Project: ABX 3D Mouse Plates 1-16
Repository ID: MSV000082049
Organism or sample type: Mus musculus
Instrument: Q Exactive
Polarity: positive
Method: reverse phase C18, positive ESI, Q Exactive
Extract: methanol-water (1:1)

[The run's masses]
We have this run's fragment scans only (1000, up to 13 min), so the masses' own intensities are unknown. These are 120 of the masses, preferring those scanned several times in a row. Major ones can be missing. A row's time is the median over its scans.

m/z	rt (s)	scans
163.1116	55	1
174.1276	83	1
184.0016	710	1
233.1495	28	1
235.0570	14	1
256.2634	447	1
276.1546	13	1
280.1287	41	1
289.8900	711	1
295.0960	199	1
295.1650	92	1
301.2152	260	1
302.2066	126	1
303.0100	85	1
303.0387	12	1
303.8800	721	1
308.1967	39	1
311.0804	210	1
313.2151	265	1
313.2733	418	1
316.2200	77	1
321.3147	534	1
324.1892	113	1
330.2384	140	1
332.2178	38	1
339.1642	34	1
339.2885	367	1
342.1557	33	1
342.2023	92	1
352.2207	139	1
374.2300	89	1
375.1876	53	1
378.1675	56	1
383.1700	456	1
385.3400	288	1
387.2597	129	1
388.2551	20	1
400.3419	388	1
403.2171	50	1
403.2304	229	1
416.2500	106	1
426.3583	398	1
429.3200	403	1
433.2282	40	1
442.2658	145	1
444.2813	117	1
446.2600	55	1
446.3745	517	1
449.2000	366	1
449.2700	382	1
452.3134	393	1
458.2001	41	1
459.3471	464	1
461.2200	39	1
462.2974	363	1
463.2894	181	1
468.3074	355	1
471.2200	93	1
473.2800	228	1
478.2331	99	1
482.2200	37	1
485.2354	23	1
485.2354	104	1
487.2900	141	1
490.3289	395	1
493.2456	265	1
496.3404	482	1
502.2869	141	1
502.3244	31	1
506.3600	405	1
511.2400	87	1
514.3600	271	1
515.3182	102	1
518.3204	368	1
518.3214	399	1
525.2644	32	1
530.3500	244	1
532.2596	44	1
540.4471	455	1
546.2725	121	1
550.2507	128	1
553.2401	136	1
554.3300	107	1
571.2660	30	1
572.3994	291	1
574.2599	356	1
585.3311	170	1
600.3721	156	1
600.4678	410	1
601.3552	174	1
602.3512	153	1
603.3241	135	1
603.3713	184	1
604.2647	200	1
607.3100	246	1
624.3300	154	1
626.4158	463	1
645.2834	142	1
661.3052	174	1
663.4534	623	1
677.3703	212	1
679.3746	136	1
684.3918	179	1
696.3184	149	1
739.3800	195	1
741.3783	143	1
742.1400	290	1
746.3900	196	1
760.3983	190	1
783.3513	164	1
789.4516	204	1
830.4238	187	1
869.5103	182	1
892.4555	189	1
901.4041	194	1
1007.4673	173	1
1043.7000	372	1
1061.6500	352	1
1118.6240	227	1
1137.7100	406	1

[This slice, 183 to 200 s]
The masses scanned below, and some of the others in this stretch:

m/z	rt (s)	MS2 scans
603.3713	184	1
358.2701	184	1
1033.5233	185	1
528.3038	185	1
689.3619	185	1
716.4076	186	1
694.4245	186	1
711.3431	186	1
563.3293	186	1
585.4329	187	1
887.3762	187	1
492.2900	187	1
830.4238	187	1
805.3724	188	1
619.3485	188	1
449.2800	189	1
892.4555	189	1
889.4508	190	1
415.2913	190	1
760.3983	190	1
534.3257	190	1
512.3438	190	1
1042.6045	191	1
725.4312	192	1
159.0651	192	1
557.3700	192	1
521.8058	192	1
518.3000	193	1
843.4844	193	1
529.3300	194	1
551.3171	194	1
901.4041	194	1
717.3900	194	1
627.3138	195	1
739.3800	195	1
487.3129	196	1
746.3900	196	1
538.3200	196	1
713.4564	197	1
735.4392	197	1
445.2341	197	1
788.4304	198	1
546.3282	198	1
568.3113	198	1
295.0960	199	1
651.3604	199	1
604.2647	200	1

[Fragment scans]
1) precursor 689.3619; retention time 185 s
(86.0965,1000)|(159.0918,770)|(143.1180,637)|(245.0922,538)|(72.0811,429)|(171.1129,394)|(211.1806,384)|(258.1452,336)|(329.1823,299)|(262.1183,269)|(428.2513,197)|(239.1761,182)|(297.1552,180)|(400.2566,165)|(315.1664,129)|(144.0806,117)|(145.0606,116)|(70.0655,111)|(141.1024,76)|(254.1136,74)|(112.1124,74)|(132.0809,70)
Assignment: Tentative composition C32H49N8O9+. Estimated probability 0.59.
Fragment ions: 70.0655 = C4H8N+ | 72.0811 = C4H10N+ | 86.0965 = C5H12N+ | 112.1124 = C7H14N+ | 132.0809 = C9H10N+ | 141.1024 = C7H13N2O+ | 143.1180 = C7H15N2O+ | 144.0806 = C10H10N+ | 145.0606 = C5H9N2O3+ | 159.0918 = C10H11N2+ | 171.1129 = C8H15N2O2+ | 211.1806 = C12H23N2O+ | 239.1761 = C13H23N2O2+ | 245.0922 = C13H13N2O3+ | 254.1136 = C11H16N3O4+ | 262.1183 = C13H16N3O3+ | 400.2566 = C18H34N5O5+ | 428.2513 = C19H34N5O6+

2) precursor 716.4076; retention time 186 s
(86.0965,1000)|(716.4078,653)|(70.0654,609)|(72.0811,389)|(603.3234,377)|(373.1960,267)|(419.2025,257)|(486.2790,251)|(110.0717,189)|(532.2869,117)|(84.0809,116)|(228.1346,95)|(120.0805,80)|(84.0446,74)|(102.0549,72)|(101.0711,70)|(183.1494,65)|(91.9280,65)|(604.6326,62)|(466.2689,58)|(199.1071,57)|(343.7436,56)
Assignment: Ion C32H55N9NaO8+, likely [M+Na]+ of C32H55N9O8; structure open. This ion alone may not settle the call. Estimated probability 0.85.
Fragment ions: 70.0654 = C4H8N+ | 72.0811 = C4H10N+ | 84.0446 = C4H6NO+ | 84.0809 = C5H10N+ | 86.0965 = C5H12N+ | 101.0711 = C4H9N2O+ | 102.0549 = C4H8NO2+ | 110.0717 = C5H8N3+ | 120.0805 = C8H10N+ | 183.1494 = C10H19N2O+ | 199.1071 = C9H15N2O3+ | 228.1346 = C10H18N3O3+ | 716.4078 = C32H55N9NaO8+ precursor

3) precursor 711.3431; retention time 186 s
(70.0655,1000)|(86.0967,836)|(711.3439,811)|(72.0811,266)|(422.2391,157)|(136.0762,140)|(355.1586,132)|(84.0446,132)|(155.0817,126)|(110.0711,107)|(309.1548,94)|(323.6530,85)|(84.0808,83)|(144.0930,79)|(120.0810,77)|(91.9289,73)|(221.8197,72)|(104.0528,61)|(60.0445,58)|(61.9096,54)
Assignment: Small ions: 155.0817 C7H11N2O2+, 136.0762 C8H10NO+, 120.0810 C8H10N+, 110.0711 C5H8N3+, 86.0967 C5H12N+, 84.0808 C5H10N+, 84.0446 C4H6NO+, 72.0811 C4H10N+, 70.0655 C4H8N+, 60.0445 C2H6NO+. Possible markers: 86.0967 (leucine or isoleucine immonium), 70.0655 (proline immonium).

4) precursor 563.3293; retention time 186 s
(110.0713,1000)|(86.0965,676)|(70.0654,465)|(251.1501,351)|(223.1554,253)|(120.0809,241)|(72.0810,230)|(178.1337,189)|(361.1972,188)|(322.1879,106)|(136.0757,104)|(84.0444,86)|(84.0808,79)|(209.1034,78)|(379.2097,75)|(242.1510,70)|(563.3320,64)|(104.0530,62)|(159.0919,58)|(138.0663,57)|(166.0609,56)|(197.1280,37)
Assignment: Tentative composition C26H43N8O6+. This ion alone may not settle the call. Estimated probability 0.51.
Fragment ions: 70.0654 = C4H8N+ | 72.0810 = C4H10N+ | 84.0444 = C4H6NO+ | 84.0808 = C5H10N+ | 86.0965 = C5H12N+ | 110.0713 = C5H8N3+ | 120.0809 = C8H10N+ | 136.0757 = C8H10NO+ | 138.0663 = C6H8N3O+ | 159.0919 = C10H11N2+ | 166.0609 = C7H8N3O2+ | 178.1337 = C10H16N3+ | 209.1034 = C9H13N4O2+ | 223.1554 = C11H19N4O+ | 242.1510 = C11H20N3O3+ | 322.1879 = C15H24N5O3+ | 361.1972 = C17H25N6O3+ | 379.2097 = C17H27N6O4+ loss of C9H16N2O2 | 563.3320 = C26H43N8O6+ precursor

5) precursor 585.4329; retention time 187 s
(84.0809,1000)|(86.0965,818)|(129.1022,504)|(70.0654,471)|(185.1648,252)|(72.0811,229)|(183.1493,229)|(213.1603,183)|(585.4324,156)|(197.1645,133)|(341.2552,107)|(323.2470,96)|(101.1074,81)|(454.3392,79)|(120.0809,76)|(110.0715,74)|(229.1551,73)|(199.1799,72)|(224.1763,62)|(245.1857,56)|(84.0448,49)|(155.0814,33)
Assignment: Ion C29H57N6O6+, likely [M+H]+ of C29H56N6O6; structure open. Estimated probability 0.99.
Fragment ions: 70.0654 = C4H8N+ | 72.0811 = C4H10N+ | 84.0448 = C4H6NO+ | 84.0809 = C5H10N+ | 86.0965 = C5H12N+ | 101.1074 = C5H13N2+ | 110.0715 = C5H8N3+ | 120.0809 = C8H10N+ | 129.1022 = C6H13N2O+ | 183.1493 = C10H19N2O+ | 185.1648 = C10H21N2O+ | 197.1645 = C11H21N2O+ | 199.1799 = C11H23N2O+ | 213.1603 = C11H21N2O2+ | 224.1763 = C12H22N3O+ | 229.1551 = C11H21N2O3+ | 245.1857 = C12H25N2O3+ | 341.2552 = C17H33N4O3+ | 454.3392 = C23H44N5O4+ loss of C6H13NO2 | 585.4324 = C29H57N6O6+ precursor

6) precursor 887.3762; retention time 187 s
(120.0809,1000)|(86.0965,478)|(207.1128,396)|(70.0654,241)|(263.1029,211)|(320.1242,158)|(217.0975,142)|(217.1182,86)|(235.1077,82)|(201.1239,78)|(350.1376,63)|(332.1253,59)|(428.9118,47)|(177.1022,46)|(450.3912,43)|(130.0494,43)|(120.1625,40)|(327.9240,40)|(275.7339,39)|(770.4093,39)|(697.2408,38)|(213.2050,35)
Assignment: Ion C40H55N8O15+, likely [M+H]+ of C40H54N8O15; structure open. Estimated probability 0.87.
Fragment ions: 70.0654 = C4H8N+ | 86.0965 = C5H12N+ | 120.0809 = C8H10N+ | 130.0494 = C5H8NO3+ | 177.1022 = C10H13N2O+ | 201.1239 = C9H17N2O3+ | 207.1128 = C11H15N2O2+ | 217.0975 = C12H13N2O2+ | 217.1182 = C9H17N2O4+ | 235.1077 = C12H15N2O3+ | 263.1029 = C13H15N2O4+

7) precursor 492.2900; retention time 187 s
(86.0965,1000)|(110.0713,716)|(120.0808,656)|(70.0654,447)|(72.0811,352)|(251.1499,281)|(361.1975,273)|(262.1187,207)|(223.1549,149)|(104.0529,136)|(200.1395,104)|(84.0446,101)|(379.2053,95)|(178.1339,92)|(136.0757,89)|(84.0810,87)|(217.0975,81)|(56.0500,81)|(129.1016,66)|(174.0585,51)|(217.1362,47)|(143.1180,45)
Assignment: Small ions: 136.0757 C8H10NO+, 120.0808 C8H10N+, 110.0713 C5H8N3+, 86.0965 C5H12N+, 84.0810 C5H10N+, 84.0446 C4H6NO+, 72.0811 C4H10N+, 70.0654 C4H8N+, 56.0500 C3H6N+. Possible markers: 120.0808 (phenylalanine immonium), 110.0713 (histidine immonium), 86.0965 (leucine or isoleucine immonium).

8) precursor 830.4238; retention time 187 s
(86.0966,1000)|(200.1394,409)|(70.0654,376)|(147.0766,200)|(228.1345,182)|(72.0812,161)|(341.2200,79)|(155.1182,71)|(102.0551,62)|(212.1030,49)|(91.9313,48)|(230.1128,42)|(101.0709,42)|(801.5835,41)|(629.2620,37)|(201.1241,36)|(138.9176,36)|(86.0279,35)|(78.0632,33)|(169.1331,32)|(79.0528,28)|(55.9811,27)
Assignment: Tentative composition C35H60N9O14+. Estimated probability 0.77.
Fragment ions: 70.0654 = C4H8N+ | 72.0812 = C4H10N+ | 86.0966 = C5H12N+ | 101.0709 = C4H9N2O+ | 102.0551 = C4H8NO2+ | 147.0766 = C5H11N2O3+ | 155.1182 = C8H15N2O+ | 200.1394 = C9H18N3O2+ | 212.1030 = C9H14N3O3+ | 228.1345 = C10H18N3O3+ | 230.1128 = C9H16N3O4+

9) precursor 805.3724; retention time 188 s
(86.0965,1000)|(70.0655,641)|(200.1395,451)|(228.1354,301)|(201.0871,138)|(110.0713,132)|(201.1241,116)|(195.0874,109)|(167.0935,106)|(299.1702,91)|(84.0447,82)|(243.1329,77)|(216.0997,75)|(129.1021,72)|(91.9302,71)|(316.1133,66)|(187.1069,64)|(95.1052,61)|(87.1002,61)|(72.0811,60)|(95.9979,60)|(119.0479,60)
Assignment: Small ions: 129.1021 C6H13N2O+, 110.0713 C5H8N3+, 86.0965 C5H12N+, 84.0447 C4H6NO+, 72.0811 C4H10N+, 70.0655 C4H8N+. Possible markers: 86.0965 (leucine or isoleucine immonium), 70.0655 (proline immonium).

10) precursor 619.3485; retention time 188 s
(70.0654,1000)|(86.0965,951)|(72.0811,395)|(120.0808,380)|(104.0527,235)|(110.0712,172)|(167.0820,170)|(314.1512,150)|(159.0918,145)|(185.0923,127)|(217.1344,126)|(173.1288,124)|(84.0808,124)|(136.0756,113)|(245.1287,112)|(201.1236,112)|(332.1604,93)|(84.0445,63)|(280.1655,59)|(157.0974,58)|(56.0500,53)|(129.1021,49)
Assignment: Ion C30H47N6O8+, likely [M+H]+ of C30H46N6O8; structure open. Estimated probability 0.74.
Possible structures for C30H46N6O8 [M+H]+ (probability): CC(C)CC(NC(=O)C(CO)NC(=O)C1CCCN1C(=O)C(N)Cc1ccccc1)C(=O)NC(C(=O)NCC(=O)O)C(C)C (in silico) 0.10 | CCC(C)C(NC(=O)C(CO)NC(=O)C1CCCN1C(=O)C(N)Cc1ccccc1)C(=O)NC(C(=O)NCC(=O)O)C(C)C (in silico) 0.03 | none of these 0.87
Fragment ions: 56.0500 = C3H6N+ | 70.0654 = C4H8N+ | 72.0811 = C4H10N+ | 84.0445 = C4H6NO+ | 84.0808 = C5H10N+ | 86.0965 = C5H12N+ | 110.0712 = C5H8N3+ | 120.0808 = C8H10N+ | 129.1021 = C6H13N2O+ | 136.0756 = C8H10NO+ | 157.0974 = C7H13N2O2+ | 159.0918 = C10H11N2+ | 167.0820 = C8H11N2O2+ | 173.1288 = C8H17N2O2+ | 185.0923 = C8H13N2O3+ | 201.1236 = C9H17N2O3+ | 217.1344 = C13H17N2O+ | 245.1287 = C14H17N2O2+ | 280.1655 = C14H22N3O3+ | 332.1604 = C17H22N3O4+

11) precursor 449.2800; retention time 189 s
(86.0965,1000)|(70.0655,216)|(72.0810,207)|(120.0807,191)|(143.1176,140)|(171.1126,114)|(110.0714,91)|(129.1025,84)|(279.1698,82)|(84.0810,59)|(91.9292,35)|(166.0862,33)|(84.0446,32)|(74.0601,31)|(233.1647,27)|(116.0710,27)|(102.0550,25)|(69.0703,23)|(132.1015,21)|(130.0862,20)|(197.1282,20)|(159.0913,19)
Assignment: Formula candidates: C28H37N2O3+, score 0.72. The first would be C28H36N2O3 as [M+H]+. Under C28H37N2O3+: fragment formulas: 279.1698 C15H23N2O3+, 171.1126 C8H15N2O2+, 143.1176 C7H15N2O+, 129.1025 C6H13N2O+, 120.0807 C8H10N+, 86.0965 C5H12N+, 84.0810 C5H10N+, 72.0810 C4H10N+, 70.0655 C4H8N+.

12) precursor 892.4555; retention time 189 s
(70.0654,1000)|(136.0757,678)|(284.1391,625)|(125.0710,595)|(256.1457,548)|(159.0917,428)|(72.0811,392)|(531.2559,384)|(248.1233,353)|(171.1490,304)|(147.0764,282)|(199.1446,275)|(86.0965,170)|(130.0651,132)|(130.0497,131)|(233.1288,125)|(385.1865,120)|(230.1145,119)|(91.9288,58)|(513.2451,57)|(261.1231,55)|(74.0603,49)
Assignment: Likely CC(C)C(N)C(=O)NC(C(=O)NC(Cc1ccc(O)cc1)C(=O)N1CCCC1C(=O)NC(Cc1c[nH]c2ccccc12)C(=O)NC(C(=O)NC(CCC(N)=O)C(=O)O)C(C)O)C(C)C or a close isomer (C44H61N9O11, [M+H]+). Estimated probability 0.77.
Fragment ions: 70.0654 = C4H8N+ | 72.0811 = C4H10N+ | 74.0603 = C3H8NO+ | 86.0965 = C5H12N+ | 125.0710 = C6H9N2O+ | 130.0497 = C5H8NO3+ | 130.0651 = C9H8N+ | 136.0757 = C8H10NO+ | 147.0764 = C5H11N2O3+ | 159.0917 = C10H11N2+ | 171.1490 = C9H19N2O+ | 199.1446 = C10H19N2O2+ | 233.1288 = C13H17N2O2+ | 261.1231 = C14H17N2O3+ | 284.1391 = C16H18N3O2+

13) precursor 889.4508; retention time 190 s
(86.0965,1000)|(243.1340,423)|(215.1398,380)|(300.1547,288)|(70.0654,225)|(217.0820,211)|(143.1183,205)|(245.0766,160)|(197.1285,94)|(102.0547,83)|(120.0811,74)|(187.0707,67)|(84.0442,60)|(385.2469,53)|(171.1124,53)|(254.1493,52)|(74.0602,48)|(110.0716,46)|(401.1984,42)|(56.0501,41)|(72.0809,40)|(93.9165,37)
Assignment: Tentative composition C38H65N8O16+. Estimated probability 0.71.
Fragment ions: 56.0501 = C3H6N+ | 70.0654 = C4H8N+ | 74.0602 = C3H8NO+ | 84.0442 = C4H6NO+ | 86.0965 = C5H12N+ | 102.0547 = C4H8NO2+ | 110.0716 = C5H8N3+ | 120.0811 = C8H10N+ | 143.1183 = C7H15N2O+ | 171.1124 = C8H15N2O2+ | 187.0707 = C7H11N2O4+ | 197.1285 = C10H17N2O2+ | 215.1398 = C10H19N2O3+ | 217.0820 = C8H13N2O5+ | 243.1340 = C11H19N2O4+ | 245.0766 = C9H13N2O6+ | 254.1493 = C12H20N3O3+ | 300.1547 = C13H22N3O5+ | 385.2469 = C19H29N8O+

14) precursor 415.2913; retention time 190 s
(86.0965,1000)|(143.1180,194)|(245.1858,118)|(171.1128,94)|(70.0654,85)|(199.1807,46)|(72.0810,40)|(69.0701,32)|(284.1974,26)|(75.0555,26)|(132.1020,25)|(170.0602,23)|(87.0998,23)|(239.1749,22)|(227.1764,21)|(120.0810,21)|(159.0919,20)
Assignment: [M+H]+ of C20H38N4O5; a weak lead is CC(C)CC(NC(=O)C(CC(C)C)NC(=O)C(NC(=O)C(C)N)C(C)C)C(=O)O or something close to it. Estimated probability 0.51. Likely class: Polypeptides.
Fragment ions: 70.0654 = C4H8N+ | 86.0965 = C5H12N+ | 143.1180 = C7H15N2O+ | 171.1128 = C8H15N2O2+ | 199.1807 = C11H23N2O+ | 245.1858 = C12H25N2O3+ loss of C8H14N2O2

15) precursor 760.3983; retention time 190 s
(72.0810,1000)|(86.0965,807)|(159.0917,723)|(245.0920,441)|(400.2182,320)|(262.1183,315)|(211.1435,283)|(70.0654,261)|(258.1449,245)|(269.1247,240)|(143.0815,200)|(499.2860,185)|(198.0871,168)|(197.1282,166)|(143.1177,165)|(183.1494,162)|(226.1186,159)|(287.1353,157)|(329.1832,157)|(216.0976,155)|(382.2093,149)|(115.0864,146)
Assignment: Ion C35H54N9O10+, likely [M+H]+ of C35H53N9O10; structure open. Estimated probability 0.77.
Fragment ions: 70.0654 = C4H8N+ | 72.0810 = C4H10N+ | 86.0965 = C5H12N+ | 115.0864 = C5H11N2O+ | 143.0815 = C6H11N2O2+ | 143.1177 = C7H15N2O+ | 159.0917 = C10H11N2+ | 183.1494 = C10H19N2O+ | 197.1282 = C10H17N2O2+ | 198.0871 = C8H12N3O3+ | 211.1435 = C11H19N2O2+ | 216.0976 = C8H14N3O4+ | 226.1186 = C10H16N3O3+ | 245.0920 = C13H13N2O3+ | 258.1449 = C11H20N3O4+ | 262.1183 = C13H16N3O3+

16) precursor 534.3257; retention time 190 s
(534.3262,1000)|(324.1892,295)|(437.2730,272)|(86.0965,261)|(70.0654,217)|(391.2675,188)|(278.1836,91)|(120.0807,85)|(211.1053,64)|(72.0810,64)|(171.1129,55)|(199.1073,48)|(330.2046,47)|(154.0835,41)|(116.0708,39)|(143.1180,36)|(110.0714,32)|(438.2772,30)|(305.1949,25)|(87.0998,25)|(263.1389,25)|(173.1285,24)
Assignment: Ion C25H45N5NaO6+, likely [M+Na]+ of C25H45N5O6; structure open. This ion alone may not settle the call. Estimated probability 0.75.
Fragment ions: 70.0654 = C4H8N+ | 72.0810 = C4H10N+ | 86.0965 = C5H12N+ | 110.0714 = C5H8N3+ | 116.0708 = C5H10NO2+ | 120.0807 = C8H10N+ | 143.1180 = C7H15N2O+ | 154.0835 = C6H13NNaO2+ | 171.1129 = C8H15N2O2+ | 173.1285 = C8H17N2O2+ | 199.1073 = C9H15N2O3+ | 211.1053 = C8H16N2NaO3+ | 263.1389 = C14H19N2O3+ | 330.2046 = C18H29NNaO3+ | 391.2675 = C19H36N4NaO3+ loss of C6H9NO3 | 437.2730 = C20H38N4NaO5+ loss of C5H7NO | 534.3262 = C25H45N5NaO6+ precursor

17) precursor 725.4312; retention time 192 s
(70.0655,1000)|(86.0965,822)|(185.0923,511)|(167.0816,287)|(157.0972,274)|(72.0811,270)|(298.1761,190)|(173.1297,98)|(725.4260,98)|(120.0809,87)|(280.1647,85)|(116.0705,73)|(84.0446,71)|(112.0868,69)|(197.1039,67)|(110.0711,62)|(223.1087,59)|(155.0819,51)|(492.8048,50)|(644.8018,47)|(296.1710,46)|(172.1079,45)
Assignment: Small ions: 167.0816 C8H11N2O2+, 157.0972 C7H13N2O2+, 155.0819 C7H11N2O2+, 120.0809 C8H10N+, 116.0705 C5H10NO2+, 112.0868 C5H10N3+, 110.0711 C5H8N3+, 86.0965 C5H12N+, 84.0446 C4H6NO+, 72.0811 C4H10N+, 70.0655 C4H8N+. Possible markers: 86.0965 (leucine or isoleucine immonium), 70.0655 (proline immonium).

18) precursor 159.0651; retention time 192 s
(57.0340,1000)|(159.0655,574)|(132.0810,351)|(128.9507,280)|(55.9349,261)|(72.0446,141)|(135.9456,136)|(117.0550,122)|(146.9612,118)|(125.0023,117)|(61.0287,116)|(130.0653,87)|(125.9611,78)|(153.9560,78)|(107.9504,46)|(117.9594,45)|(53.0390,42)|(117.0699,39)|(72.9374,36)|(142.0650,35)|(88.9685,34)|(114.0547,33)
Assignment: Tentative composition C7H11O4+.

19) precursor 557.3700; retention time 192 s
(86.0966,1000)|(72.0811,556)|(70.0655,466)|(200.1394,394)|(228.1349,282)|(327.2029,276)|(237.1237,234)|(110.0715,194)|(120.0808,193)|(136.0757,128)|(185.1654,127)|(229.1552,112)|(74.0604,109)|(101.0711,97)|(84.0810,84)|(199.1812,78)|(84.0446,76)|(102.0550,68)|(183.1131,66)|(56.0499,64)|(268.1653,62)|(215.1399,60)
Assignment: Formula candidates: C31H49N4O5+, score 0.15. Small ions: 136.0757 C8H10NO+, 120.0808 C8H10N+, 110.0715 C5H8N3+, 102.0550 C4H8NO2+, 101.0711 C4H9N2O+, 86.0966 C5H12N+, 84.0810 C5H10N+, 84.0446 C4H6NO+, 74.0604 C3H8NO+, 72.0811 C4H10N+, 70.0655 C4H8N+, 56.0499 C3H6N+. Possible markers: 120.0808 (phenylalanine immonium), 110.0715 (histidine immonium), 86.0966 (leucine or isoleucine immonium).

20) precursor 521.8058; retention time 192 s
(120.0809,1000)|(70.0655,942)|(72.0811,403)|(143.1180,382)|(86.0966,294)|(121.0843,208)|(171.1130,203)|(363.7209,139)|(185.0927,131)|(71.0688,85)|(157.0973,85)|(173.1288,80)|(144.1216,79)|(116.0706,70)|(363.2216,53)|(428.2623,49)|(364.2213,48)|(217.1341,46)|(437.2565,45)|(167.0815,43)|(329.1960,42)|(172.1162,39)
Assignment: Small ions: 173.1288 C8H17N2O2+, 171.1130 C8H15N2O2+, 157.0973 C7H13N2O2+, 143.1180 C7H15N2O+, 120.0809 C8H10N+, 116.0706 C5H10NO2+, 86.0966 C5H12N+, 72.0811 C4H10N+, 70.0655 C4H8N+. Possible markers: 120.0809 (phenylalanine immonium), 86.0966 (leucine or isoleucine immonium), 70.0655 (proline immonium).

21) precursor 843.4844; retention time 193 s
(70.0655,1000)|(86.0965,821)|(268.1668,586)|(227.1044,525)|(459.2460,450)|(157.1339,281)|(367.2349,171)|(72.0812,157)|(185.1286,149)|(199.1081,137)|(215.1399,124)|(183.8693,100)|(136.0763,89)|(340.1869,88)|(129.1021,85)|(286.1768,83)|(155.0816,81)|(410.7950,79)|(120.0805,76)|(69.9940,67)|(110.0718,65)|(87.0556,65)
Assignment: Small ions: 157.1339 C8H17N2O+, 155.0816 C7H11N2O2+, 136.0763 C8H10NO+, 129.1021 C6H13N2O+, 120.0805 C8H10N+, 87.0556 C3H7N2O+, 86.0965 C5H12N+, 72.0812 C4H10N+, 70.0655 C4H8N+. Possible markers: 86.0965 (leucine or isoleucine immonium), 70.0655 (proline immonium).

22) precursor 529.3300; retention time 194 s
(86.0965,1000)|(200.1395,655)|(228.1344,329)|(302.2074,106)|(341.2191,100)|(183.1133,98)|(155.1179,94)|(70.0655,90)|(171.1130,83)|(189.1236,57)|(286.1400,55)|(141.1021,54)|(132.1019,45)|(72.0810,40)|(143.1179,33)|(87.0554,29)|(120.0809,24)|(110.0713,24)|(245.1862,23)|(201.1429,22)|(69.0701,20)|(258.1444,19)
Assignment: Small ions: 171.1130 C8H15N2O2+, 155.1179 C8H15N2O+, 141.1021 C7H13N2O+, 86.0965 C5H12N+, 70.0655 C4H8N+. Possible markers: 86.0965 (leucine or isoleucine immonium).

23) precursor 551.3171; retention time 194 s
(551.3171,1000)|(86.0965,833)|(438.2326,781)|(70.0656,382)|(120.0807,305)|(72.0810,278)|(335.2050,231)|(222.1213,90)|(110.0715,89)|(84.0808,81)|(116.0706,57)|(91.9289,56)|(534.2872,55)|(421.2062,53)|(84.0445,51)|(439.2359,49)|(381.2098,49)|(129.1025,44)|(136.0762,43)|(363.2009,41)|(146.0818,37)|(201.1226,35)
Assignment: Tentative composition C26H43N6O7+. This ion alone may not settle the call. Estimated probability 0.51.
Fragment ions: 70.0656 = C4H8N+ | 72.0810 = C4H10N+ | 84.0445 = C4H6NO+ | 84.0808 = C5H10N+ | 86.0965 = C5H12N+ | 110.0715 = C5H8N3+ | 116.0706 = C5H10NO2+ | 120.0807 = C8H10N+ | 129.1025 = C6H13N2O+ | 136.0762 = C8H10NO+ | 146.0818 = C6H12NO3+ | 201.1226 = C9H17N2O3+ | 381.2098 = C13H29N6O7+ loss of C13H14 | 551.3171 = C26H43N6O7+ precursor

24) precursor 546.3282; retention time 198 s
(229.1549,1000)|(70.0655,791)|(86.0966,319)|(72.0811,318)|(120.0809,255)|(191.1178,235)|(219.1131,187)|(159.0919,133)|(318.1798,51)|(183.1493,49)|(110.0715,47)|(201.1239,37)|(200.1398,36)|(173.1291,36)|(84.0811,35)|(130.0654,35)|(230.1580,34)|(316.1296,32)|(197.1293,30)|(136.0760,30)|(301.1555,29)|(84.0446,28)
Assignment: Ion C28H44N5O6+, likely [M+H]+ of C28H43N5O6; structure open. Estimated probability 0.97.
Fragment ions: 70.0655 = C4H8N+ | 72.0811 = C4H10N+ | 86.0966 = C5H12N+ | 110.0715 = C5H8N3+ | 120.0809 = C8H10N+ | 159.0919 = C10H11N2+ | 183.1493 = C10H19N2O+ | 191.1178 = C11H15N2O+ | 219.1131 = C12H15N2O2+ | 229.1549 = C11H21N2O3+

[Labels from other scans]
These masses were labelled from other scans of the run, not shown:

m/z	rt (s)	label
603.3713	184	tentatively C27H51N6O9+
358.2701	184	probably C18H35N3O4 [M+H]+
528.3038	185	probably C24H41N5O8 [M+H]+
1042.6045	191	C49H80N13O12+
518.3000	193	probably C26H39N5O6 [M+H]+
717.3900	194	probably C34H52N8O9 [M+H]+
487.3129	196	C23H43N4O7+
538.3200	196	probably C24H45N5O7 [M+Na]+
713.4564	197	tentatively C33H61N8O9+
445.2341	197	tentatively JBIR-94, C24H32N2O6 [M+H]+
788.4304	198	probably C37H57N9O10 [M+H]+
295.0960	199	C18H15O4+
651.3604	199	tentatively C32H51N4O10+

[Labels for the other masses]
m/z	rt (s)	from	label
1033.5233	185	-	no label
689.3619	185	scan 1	tentatively C32H49N8O9+
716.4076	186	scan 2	probably C32H55N9O8 [M+Na]+
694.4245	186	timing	probably [M+H]+ of the molecule that gives 716.4076 (C32H55N9O8)
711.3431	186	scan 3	no label
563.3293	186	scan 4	tentatively C26H43N8O6+
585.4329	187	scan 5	probably C29H56N6O6 [M+H]+
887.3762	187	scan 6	probably C40H54N8O15 [M+H]+
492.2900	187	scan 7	no label
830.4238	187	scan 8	tentatively C35H60N9O14+
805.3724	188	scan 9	no label
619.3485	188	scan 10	probably C30H46N6O8 [M+H]+
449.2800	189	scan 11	no label
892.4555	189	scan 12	likely CC(C)C(N)C(=O)NC(C(=O)NC(Cc1ccc(O)cc1)C(=O)N1CCCC1C(=O)NC(Cc1c[nH]c2ccccc12)C(=O)NC(C(=O)NC(CCC(N)=O)C(=O)O)C(C)O)C(C)C or an isomer, C44H61N9O11 [M+H]+
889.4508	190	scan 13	tentatively C38H65N8O16+
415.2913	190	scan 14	tentatively CC(C)CC(NC(=O)C(CC(C)C)NC(=O)C(NC(=O)C(C)N)C(C)C)C(=O)O or an isomer, C20H38N4O5 [M+H]+
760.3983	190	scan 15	probably C35H53N9O10 [M+H]+
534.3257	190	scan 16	probably C25H45N5O6 [M+Na]+
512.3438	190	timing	probably [M+H]+ of the molecule that gives 534.3257 (C25H45N5O6)
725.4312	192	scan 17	no label
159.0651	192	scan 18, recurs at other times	tentatively C7H11O4+ (perhaps background, or a peak's tail)
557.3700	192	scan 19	no label
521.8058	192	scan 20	no label
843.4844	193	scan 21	no label
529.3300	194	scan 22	no label
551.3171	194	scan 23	tentatively C26H43N6O7+
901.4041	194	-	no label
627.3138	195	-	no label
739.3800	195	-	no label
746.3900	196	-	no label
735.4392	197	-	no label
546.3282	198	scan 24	probably C28H43N5O6 [M+H]+
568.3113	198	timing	probably [M+Na]+ of the molecule that gives 546.3282 (C28H43N5O6)
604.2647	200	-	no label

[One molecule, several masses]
- At 186 s, 2 masses probably come from one molecule, C32H55N9O8: 716.4076 [M+Na]+ and 694.4245 [M+H]+.
- At 190 s, 2 masses probably come from one molecule, C25H45N5O6: 534.3257 [M+Na]+ and 512.3438 [M+H]+.
- At 198 s, 2 masses probably come from one molecule, C28H43N5O6: 546.3282 [M+H]+ and 568.3113 [M+Na]+.